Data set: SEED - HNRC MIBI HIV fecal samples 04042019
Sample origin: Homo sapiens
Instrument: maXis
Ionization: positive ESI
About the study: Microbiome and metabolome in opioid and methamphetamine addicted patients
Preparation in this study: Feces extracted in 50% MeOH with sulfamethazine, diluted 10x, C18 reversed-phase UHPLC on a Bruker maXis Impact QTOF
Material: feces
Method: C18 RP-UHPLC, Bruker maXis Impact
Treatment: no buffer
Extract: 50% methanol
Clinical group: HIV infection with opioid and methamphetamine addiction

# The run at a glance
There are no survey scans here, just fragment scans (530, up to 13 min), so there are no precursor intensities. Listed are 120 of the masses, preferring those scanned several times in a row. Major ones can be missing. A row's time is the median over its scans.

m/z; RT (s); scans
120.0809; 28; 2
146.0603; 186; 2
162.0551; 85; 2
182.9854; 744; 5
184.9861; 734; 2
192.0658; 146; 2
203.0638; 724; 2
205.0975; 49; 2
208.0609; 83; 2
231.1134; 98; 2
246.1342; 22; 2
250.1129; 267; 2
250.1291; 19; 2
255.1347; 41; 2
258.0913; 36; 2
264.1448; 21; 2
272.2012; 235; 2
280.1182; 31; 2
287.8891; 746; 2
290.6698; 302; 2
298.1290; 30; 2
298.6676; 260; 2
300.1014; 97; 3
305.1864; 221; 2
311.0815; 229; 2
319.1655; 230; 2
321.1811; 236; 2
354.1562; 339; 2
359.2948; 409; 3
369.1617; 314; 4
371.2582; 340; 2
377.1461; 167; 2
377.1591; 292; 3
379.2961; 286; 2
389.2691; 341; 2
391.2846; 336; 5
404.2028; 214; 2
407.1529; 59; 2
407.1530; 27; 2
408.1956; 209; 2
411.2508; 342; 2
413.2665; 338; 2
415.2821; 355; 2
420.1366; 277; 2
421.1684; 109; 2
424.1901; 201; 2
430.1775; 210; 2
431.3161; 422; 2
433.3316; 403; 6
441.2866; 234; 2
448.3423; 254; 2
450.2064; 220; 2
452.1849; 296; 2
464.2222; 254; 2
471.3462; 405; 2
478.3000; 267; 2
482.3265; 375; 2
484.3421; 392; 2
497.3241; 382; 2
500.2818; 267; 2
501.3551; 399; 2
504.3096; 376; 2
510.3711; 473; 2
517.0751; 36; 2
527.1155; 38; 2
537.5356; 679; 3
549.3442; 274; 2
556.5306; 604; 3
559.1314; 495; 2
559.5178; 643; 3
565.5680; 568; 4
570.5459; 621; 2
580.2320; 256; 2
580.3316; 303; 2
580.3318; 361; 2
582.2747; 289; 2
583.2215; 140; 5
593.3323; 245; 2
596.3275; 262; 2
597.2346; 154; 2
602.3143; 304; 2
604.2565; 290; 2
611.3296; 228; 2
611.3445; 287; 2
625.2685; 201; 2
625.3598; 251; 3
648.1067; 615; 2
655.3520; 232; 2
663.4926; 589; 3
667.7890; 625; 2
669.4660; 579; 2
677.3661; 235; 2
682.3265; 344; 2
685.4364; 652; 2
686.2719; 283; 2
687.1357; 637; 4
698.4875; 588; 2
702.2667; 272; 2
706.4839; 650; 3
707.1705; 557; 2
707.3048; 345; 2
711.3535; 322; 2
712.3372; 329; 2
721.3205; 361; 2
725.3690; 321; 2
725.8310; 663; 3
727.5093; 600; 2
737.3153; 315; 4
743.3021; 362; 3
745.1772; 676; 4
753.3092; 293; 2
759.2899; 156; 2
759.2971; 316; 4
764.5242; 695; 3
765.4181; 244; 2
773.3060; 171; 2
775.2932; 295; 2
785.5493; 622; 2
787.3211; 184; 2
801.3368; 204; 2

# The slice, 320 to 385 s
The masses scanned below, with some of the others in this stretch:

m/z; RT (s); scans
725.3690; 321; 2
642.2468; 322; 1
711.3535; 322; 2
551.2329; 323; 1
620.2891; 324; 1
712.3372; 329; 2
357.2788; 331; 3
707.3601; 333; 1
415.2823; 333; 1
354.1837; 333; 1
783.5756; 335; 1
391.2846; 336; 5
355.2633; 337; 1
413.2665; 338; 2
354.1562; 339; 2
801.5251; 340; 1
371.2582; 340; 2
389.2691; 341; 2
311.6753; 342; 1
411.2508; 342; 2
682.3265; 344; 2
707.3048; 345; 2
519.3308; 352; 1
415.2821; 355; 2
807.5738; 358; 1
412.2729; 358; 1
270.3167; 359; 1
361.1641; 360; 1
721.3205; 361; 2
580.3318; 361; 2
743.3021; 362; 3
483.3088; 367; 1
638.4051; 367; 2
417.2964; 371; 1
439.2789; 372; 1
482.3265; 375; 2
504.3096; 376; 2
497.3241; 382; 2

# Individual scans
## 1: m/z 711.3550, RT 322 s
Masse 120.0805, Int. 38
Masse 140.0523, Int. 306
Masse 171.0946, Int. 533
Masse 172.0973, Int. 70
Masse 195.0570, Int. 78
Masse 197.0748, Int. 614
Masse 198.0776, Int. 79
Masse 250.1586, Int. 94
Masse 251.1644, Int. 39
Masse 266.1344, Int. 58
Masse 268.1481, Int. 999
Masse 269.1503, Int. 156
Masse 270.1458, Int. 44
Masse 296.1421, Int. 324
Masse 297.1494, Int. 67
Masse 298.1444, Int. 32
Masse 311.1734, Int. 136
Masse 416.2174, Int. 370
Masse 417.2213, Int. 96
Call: C36H51N6O7S+; most likely C36H50N6O7S as [M+H]+. No structure assigned. (p = 0.82). Class: Carboxylic acids and derivatives.
Peaks:
- 296.1421 = C14H22N3O2S+
- 270.1458 = C12H20N3O4+
- 268.1481 = C13H22N3OS+
- 266.1344 = C9H20N3O6+
- 197.0748 = C9H13N2OS+
- 171.0946 = C8H15N2S+
- 140.0523 = C7H10NS+

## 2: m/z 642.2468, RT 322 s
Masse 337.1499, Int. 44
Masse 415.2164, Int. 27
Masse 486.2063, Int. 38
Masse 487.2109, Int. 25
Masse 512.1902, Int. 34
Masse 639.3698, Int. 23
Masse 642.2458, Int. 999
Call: Best ion formula, uncertain: C30H41N3NaO9S+. (p = 0.60).
Peaks:
- 642.2458 = C30H41N3NaO9S+ precursor
- 337.1499 = C14H25O9+
Ranked candidates for C30H41N3O9S [M+Na]+:
- CC(C)(CCN)CN(CC(O)C(Cc1ccccc1)NC(=O)OC1COC2OCCC12)S(=O)(=O)c1ccc2c(c1)OCO2, p=0.38
- something else, p=0.62

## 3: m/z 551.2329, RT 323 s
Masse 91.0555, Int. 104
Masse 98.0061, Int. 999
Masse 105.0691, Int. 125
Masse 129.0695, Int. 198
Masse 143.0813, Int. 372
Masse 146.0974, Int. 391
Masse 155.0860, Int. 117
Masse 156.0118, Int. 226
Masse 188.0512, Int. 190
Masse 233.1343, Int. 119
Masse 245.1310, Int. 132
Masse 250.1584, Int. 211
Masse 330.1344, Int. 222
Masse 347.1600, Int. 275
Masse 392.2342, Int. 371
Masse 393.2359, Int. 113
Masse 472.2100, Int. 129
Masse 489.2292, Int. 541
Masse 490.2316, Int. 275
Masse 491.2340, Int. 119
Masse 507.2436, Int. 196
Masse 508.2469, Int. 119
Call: [M+H]+ of C29H34N4O5S; best candidate, uncertain: CC(C)C1NC(=O)N(C(Cc2ccccc2)CC(O)C(Cc2ccccc2)NC(=O)OCc2cncs2)C1=O. (p = 0.68).
Peaks:
- 507.2436 = C28H35N4O3S+ loss of CO2
- 392.2342 = C24H30N3O2+
- 347.1600 = C18H23N2O5+
- 330.1344 = C18H20NO5+
- 245.1310 = C11H21N2O2S+
- 156.0118 = C6H6NO2S+
- 155.0860 = C12H11+
- 146.0974 = C10H12N+
- 143.0813 = C6H11N2O2+
- 129.0695 = C10H9+
- 105.0691 = C8H9+
- 98.0061 = C4H4NS+
Ranked candidates for C29H34N4O5S [M+H]+:
- CC(C)C1NC(=O)N(C(Cc2ccccc2)CC(O)C(Cc2ccccc2)NC(=O)OCc2cncs2)C1=O, p=0.68
- CC(C)C1NC(=O)N(C(Cc2ccccc2)CC(O)C(Cc2ccccc2)N(Cc2cncs2)C(=O)O)C1=O, p=0.05
- something else, p=0.27

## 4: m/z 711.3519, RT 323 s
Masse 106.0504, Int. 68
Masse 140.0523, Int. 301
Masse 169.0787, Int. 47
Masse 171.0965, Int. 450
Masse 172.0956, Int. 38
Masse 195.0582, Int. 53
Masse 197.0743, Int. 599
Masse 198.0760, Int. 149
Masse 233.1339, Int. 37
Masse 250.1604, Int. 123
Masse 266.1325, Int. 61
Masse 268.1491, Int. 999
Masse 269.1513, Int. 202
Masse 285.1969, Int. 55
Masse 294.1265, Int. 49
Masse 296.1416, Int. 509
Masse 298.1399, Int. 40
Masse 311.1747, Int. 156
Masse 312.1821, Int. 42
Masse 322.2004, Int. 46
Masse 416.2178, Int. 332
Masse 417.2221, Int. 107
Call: C36H51N6O7S+; most likely C36H50N6O7S as [M+H]+. No structure assigned. (p = 0.82). Class: Carboxylic acids and derivatives.
Peaks:
- 298.1399 = C13H20N3O5+
- 294.1265 = C14H20N3O2S+
- 285.1969 = C18H25N2O+
- 266.1325 = C13H20N3OS+
- 197.0743 = C9H13N2OS+
- 195.0582 = C9H11N2OS+
- 169.0787 = C8H13N2S+
- 140.0523 = C7H10NS+
- 106.0504 = C3H8NO3+

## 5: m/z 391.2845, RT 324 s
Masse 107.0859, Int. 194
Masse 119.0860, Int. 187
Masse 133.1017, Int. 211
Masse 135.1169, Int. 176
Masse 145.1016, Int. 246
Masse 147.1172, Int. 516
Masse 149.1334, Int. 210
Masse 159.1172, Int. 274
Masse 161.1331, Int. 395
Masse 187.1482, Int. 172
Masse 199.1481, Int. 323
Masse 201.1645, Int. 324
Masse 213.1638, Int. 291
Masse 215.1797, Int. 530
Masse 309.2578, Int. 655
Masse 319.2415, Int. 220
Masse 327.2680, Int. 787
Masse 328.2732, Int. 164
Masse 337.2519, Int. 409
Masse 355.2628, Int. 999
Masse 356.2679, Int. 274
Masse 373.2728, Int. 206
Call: C24H38O4, seen as [M+H]+. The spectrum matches 12-Ketolithocholic acid, C(C)(CCC(=O)O)C1CCC2C3CCC4CC(O)CCC4(C)C3CC(=O)C12C (MSI level 2). (Lipids and lipid-like molecules > Steroids and steroid derivatives).
Peaks:
- 373.2728 = C24H37O3+ loss of H2O
- 355.2628 = C24H35O2+ loss of 2 H2O
- 337.2519 = C24H33O+ loss of 3 H2O
- 327.2680 = C23H35O+ loss of CH2O2 + H2O
- 319.2415 = C24H31+
- 309.2578 = C23H33+
- 215.1797 = C16H23+
- 213.1638 = C16H21+
- 201.1645 = C15H21+
- 199.1481 = C15H19+
- 187.1482 = C14H19+
- 161.1331 = C12H17+
- 159.1172 = C12H15+
- 149.1334 = C11H17+
- 147.1172 = C11H15+
- 145.1016 = C11H13+
- 135.1169 = C10H15+
- 133.1017 = C10H13+
- 119.0860 = C9H11+
- 107.0859 = C8H11+

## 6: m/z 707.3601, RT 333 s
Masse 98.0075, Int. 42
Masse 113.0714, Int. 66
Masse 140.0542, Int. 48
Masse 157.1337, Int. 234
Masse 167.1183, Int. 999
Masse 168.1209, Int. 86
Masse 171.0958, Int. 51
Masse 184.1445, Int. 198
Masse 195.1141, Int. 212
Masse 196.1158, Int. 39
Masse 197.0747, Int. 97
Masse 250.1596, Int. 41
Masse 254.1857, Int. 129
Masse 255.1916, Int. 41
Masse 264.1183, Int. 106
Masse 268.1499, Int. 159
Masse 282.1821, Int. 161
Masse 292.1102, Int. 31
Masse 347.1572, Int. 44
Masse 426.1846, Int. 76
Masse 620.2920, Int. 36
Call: Low-mass fragments fit 167.1183 C9H15N2O+, 157.1337 C8H17N2O+, 113.0714 C5H9N2O+.

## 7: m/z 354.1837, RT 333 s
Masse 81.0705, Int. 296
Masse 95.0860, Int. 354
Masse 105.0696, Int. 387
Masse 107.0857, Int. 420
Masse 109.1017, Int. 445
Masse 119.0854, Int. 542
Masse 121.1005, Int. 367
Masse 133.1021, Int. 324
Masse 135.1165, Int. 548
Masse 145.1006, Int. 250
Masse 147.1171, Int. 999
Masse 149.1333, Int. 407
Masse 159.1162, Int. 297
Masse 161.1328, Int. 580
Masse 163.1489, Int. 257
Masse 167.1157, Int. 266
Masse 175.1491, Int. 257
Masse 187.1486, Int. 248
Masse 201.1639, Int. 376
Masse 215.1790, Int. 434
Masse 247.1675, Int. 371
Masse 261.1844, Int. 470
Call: Low-mass fragments fit 163.1489 C12H19+, 161.1328 C12H17+, 159.1162 C12H15+, 149.1333 C11H17+, 147.1171 C11H15+, 145.1006 C11H13+, 135.1165 C10H15+, 121.1005 C9H13+, 119.0854 C9H11+, 109.1017 C8H13+, 107.0857 C8H11+, 105.0696 C8H9+, 95.0860 C7H11+, 81.0705 C6H9+.

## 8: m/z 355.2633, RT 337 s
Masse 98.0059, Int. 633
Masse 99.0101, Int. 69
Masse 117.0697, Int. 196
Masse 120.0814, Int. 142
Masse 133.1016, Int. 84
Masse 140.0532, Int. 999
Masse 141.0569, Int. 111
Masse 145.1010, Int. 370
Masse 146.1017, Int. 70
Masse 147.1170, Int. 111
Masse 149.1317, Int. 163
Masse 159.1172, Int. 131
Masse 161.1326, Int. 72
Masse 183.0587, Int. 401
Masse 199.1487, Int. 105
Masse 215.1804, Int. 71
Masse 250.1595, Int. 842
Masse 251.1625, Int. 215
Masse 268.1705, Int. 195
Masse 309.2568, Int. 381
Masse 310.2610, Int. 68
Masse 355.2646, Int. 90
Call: Mass differences fit CH2O2 to 309.2568. Low-mass fragments fit 161.1326 C12H17+, 159.1172 C12H15+, 147.1170 C11H15+, 145.1010 C11H13+, 133.1016 C10H13+, 120.0814 C8H10N+, 117.0697 C9H9+.

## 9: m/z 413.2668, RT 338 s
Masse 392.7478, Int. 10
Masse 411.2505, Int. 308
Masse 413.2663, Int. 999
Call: This mass peaks at the same time as that of scan 5, and the two masses fit one molecule, C24H38O4, as [M+H]+ there and [M+Na]+ here. So this ion is probably C24H38NaO4+.

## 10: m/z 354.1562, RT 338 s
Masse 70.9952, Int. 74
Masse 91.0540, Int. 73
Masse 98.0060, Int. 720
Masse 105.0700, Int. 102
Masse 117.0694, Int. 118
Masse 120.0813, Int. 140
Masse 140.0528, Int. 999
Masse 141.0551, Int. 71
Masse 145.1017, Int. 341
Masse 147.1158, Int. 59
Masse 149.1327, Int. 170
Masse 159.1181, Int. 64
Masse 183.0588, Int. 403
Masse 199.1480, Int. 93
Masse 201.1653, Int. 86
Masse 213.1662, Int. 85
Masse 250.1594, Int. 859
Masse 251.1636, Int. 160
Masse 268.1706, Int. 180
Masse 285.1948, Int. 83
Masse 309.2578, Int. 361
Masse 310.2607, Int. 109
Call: Low-mass fragments fit 149.1327 C11H17+, 145.1017 C11H13+, 120.0813 C8H10N+, 117.0694 C9H9+, 105.0700 C8H9+, 91.0540 C7H7+.

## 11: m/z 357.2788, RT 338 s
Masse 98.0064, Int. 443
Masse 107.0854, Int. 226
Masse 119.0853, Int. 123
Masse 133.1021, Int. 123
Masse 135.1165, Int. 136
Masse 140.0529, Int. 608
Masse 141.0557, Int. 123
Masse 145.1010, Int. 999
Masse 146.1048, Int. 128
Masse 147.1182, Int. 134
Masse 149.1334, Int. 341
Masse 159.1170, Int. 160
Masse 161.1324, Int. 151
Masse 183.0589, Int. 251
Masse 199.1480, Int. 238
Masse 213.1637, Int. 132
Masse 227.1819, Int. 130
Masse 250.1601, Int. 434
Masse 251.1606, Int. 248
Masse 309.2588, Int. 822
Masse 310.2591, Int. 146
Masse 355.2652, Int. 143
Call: Low-mass fragments fit 161.1324 C12H17+, 159.1170 C12H15+, 145.1010 C11H13+, 135.1165 C10H15+, 119.0853 C9H11+, 107.0854 C8H11+.

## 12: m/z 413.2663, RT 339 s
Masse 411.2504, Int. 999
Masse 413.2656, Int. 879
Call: This mass peaks at the same time as that of scan 5, and the two masses fit one molecule, C24H38O4, as [M+H]+ there and [M+Na]+ here. The ion is then C24H38NaO4+.

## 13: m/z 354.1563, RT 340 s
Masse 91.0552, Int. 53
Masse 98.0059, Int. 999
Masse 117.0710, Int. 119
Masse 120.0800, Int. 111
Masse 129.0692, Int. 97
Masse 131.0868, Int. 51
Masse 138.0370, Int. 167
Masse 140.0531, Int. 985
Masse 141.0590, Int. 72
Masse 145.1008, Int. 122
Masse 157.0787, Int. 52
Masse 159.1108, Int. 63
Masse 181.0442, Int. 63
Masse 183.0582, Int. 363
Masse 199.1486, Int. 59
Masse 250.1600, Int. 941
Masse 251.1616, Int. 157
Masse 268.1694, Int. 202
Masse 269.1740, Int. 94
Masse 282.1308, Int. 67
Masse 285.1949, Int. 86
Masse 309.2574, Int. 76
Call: Low-mass fragments fit 145.1008 C11H13+, 129.0692 C10H9+.

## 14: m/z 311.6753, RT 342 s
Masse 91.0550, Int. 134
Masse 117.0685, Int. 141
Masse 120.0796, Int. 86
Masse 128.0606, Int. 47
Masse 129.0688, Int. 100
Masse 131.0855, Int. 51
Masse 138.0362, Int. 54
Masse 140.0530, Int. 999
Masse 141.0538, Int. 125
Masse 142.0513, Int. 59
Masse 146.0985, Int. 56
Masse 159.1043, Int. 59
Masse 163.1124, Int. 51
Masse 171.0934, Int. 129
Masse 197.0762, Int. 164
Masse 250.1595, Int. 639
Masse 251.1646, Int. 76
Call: Low-mass fragments fit 91.0550 C7H7+.

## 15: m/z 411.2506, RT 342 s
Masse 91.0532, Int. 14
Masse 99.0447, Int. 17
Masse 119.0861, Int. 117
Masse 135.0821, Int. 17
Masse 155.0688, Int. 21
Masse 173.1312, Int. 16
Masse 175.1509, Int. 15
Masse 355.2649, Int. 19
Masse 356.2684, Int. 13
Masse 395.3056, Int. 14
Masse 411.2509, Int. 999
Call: Best ion formula, uncertain: C24H36NaO4+. A better scan would help confirm this. (p = 0.88).
Peaks:
- 411.2509 = C24H36NaO4+ precursor
- 155.0688 = C6H12NaO3+
- 119.0861 = C9H11+
- 99.0447 = C5H7O2+

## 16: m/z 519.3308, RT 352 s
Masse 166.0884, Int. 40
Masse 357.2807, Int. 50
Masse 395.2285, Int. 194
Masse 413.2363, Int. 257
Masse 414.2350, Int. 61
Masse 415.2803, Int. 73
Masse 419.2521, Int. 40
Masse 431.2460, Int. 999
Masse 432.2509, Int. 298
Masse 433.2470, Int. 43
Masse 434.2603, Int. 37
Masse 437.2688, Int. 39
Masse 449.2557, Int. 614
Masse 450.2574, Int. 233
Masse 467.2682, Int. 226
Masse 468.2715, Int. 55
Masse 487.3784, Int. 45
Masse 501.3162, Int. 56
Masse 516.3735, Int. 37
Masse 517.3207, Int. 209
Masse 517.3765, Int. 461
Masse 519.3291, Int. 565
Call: Best ion formula, uncertain: C30H47O7+. A better scan would help confirm this.

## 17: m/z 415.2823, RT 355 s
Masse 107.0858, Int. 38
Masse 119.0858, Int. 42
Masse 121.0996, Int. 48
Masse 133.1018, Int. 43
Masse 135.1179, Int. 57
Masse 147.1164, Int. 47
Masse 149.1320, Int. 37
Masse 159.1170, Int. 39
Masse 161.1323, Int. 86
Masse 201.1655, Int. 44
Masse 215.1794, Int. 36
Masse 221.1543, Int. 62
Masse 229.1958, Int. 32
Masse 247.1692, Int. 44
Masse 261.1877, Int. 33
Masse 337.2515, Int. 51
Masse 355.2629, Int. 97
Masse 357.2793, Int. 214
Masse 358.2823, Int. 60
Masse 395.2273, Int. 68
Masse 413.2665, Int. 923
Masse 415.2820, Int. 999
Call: Composition C24H40NaO4+; not identified further.

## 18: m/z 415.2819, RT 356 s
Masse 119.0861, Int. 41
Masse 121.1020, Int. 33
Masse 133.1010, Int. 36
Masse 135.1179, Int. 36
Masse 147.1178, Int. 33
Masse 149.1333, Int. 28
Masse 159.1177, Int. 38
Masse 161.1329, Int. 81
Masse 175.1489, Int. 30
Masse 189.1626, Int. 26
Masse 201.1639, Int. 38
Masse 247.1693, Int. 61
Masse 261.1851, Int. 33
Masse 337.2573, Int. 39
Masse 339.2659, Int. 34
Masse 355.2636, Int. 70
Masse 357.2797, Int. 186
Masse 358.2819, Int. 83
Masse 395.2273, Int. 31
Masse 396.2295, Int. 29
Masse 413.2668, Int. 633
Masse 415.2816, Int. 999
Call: Composition C24H40NaO4+; not identified further.

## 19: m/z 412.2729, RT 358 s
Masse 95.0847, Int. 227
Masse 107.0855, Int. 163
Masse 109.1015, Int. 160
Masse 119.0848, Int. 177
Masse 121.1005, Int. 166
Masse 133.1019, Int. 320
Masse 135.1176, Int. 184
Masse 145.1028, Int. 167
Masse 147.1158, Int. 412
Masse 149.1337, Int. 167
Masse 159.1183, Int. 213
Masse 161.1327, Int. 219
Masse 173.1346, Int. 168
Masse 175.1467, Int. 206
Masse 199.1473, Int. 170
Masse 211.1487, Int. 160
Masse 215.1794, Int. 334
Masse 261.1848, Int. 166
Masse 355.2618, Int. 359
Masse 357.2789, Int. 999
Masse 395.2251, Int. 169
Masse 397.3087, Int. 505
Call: Low-mass fragments fit 161.1327 C12H17+, 135.1176 C10H15+, 133.1019 C10H13+, 109.1015 C8H13+, 107.0855 C8H11+.

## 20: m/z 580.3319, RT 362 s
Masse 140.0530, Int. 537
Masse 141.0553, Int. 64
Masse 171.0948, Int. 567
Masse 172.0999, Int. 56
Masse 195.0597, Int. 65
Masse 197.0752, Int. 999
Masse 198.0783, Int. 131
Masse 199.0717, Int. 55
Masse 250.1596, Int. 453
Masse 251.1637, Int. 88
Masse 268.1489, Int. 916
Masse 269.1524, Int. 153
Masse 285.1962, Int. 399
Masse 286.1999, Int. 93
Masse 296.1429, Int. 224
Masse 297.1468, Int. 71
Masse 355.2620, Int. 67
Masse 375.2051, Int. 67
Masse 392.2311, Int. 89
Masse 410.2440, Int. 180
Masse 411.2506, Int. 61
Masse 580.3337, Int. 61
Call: Tentatively CC(C)c1nc(CN(C)C(=O)NC(C(=O)NC(Cc2ccccc2)CC(O)C(N)Cc2ccccc2)C(C)C)cs1 or a related isomer (C32H45N5O3S, [M+H]+). (p = 0.52). Class: Carboxylic acids and derivatives.
Peaks:
- 580.3337 = C32H46N5O3S+ precursor
- 410.2440 = C24H32N3O3+
- 285.1962 = C18H25N2O+
- 268.1489 = C13H22N3OS+
- 197.0752 = C9H13N2OS+
- 195.0597 = C9H11N2OS+
- 171.0948 = C8H15N2S+
- 140.0530 = C7H10NS+
Ranked candidates for C32H45N5O3S [M+H]+:
- CC(C)c1nc(CN(C)C(=O)NC(C(=O)NC(Cc2ccccc2)CC(O)C(N)Cc2ccccc2)C(C)C)cs1, p=0.46
- something else, p=0.54

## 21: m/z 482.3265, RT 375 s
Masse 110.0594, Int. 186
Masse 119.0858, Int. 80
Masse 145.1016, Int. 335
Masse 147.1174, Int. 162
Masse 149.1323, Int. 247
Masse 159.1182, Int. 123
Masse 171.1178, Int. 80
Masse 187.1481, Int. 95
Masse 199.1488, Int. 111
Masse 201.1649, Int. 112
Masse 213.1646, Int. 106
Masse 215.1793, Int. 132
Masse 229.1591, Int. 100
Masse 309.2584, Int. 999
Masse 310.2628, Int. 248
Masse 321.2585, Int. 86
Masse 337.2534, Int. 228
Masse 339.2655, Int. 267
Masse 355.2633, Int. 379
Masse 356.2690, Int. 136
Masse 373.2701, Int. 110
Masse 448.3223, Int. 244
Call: C30H44NO4+; most likely C30H43NO4 as [M+H]+. No structure assigned. (p = 0.74). Class: Steroids and steroid derivatives.
Peaks:
- 355.2633 = C24H35O2+
- 337.2534 = C24H33O+
- 321.2585 = C24H33+
- 309.2584 = C23H33+
- 229.1591 = C16H21O+
- 215.1793 = C16H23+
- 213.1646 = C16H21+
- 201.1649 = C15H21+
- 199.1488 = C15H19+
- 187.1481 = C14H19+
- 171.1178 = C13H15+
- 149.1323 = C11H17+
- 147.1174 = C11H15+
- 145.1016 = C11H13+
- 119.0858 = C9H11+
- 110.0594 = C6H8NO+
Ranked candidates for C30H43NO4 [M+H]+:
- CC(CCC(=O)Nc1ccccc1O)C1CCC2C3CCC4CC(O)CCC4(C)C3CC(=O)C12C (in silico), p=0.07
- CC(CCC(=O)Nc1ccc(O)cc1)C1CCC2C3CCC4CC(O)CCC4(C)C3CC(=O)C12C (in silico), p=0.06
- something else, p=0.87

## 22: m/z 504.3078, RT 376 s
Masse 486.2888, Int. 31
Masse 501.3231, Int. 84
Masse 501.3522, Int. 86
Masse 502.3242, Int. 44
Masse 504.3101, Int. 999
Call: Comes out with scan 21, and together they fit one molecule, C30H43NO4, as [M+H]+ there and [M+Na]+ here. The ion is then C30H43NNaO4+.

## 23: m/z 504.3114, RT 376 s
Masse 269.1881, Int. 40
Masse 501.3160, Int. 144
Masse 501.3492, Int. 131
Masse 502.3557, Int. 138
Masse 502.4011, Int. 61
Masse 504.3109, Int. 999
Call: Comes out with scan 21, and together they fit one molecule, C30H43NO4, as [M+H]+ there and [M+Na]+ here. That would make the ion C30H43NNaO4+.

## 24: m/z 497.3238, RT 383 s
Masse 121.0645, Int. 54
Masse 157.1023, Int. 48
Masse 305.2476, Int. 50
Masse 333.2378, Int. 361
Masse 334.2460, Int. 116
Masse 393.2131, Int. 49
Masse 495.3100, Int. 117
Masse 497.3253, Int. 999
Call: Best ion formula, uncertain: C29H46NaO5+. This ion alone may not settle the call.

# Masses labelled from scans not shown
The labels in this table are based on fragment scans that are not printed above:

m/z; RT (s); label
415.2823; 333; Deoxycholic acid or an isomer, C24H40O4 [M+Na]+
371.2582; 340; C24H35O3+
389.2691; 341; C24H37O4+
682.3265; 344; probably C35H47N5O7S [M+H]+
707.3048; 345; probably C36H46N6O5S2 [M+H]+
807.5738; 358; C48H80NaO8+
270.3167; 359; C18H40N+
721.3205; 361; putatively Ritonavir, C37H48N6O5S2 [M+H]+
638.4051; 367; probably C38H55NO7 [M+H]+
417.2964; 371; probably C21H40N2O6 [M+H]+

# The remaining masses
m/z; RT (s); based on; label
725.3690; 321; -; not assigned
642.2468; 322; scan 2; tentatively C30H41N3NaO9S+
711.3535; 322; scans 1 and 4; probably C36H50N6O7S [M+H]+
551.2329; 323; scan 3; tentatively CC(C)C1NC(=O)N(C(Cc2ccccc2)CC(O)C(Cc2ccccc2)NC(=O)OCc2cncs2)C1=O, C29H34N4O5S [M+H]+
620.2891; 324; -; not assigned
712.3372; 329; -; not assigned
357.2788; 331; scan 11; not assigned
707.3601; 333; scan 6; not assigned
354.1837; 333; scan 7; not assigned
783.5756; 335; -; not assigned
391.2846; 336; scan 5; putatively 12-Ketolithocholic acid, C24H38O4 [M+H]+
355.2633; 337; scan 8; not assigned
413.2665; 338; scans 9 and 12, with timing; probably [M+Na]+ of the molecule that gives 391.2846 (putatively 12-Ketolithocholic acid)
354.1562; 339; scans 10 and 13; not assigned
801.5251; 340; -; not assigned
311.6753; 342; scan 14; not assigned
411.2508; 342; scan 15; tentatively C24H36NaO4+
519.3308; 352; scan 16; tentatively C30H47O7+
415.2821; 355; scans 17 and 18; probably C24H40NaO4+
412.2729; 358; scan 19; not assigned
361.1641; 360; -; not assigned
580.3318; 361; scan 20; tentatively CC(C)c1nc(CN(C)C(=O)NC(C(=O)NC(Cc2ccccc2)CC(O)C(N)Cc2ccccc2)C(C)C)cs1 or an isomer, C32H45N5O3S [M+H]+
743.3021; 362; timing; probably [M+Na]+ of the molecule that gives 721.3205 (putatively Ritonavir)
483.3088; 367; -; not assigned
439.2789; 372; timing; probably [M+Na]+ of the molecule that gives 417.2964 (C21H40N2O6)
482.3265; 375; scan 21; probably C30H43NO4 [M+H]+
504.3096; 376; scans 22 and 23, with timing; probably [M+Na]+ of the molecule that gives 482.3265 (C30H43NO4)
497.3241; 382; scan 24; tentatively C29H46NaO5+

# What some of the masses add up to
- At 336 s, 2 masses probably come from one molecule, putatively 12-Ketolithocholic acid (C24H38O4): 391.2846 [M+H]+ and 413.2665 [M+Na]+.
- At 361 s, 2 masses probably come from one molecule, putatively Ritonavir (C37H48N6O5S2): 721.3205 [M+H]+ and 743.3021 [M+Na]+.
- At 371 s, 2 masses probably come from one molecule, C21H40N2O6: 417.2964 [M+H]+ and 439.2789 [M+Na]+.
- At 375 s, 2 masses probably come from one molecule, C30H43NO4: 482.3265 [M+H]+ and 504.3096 [M+Na]+.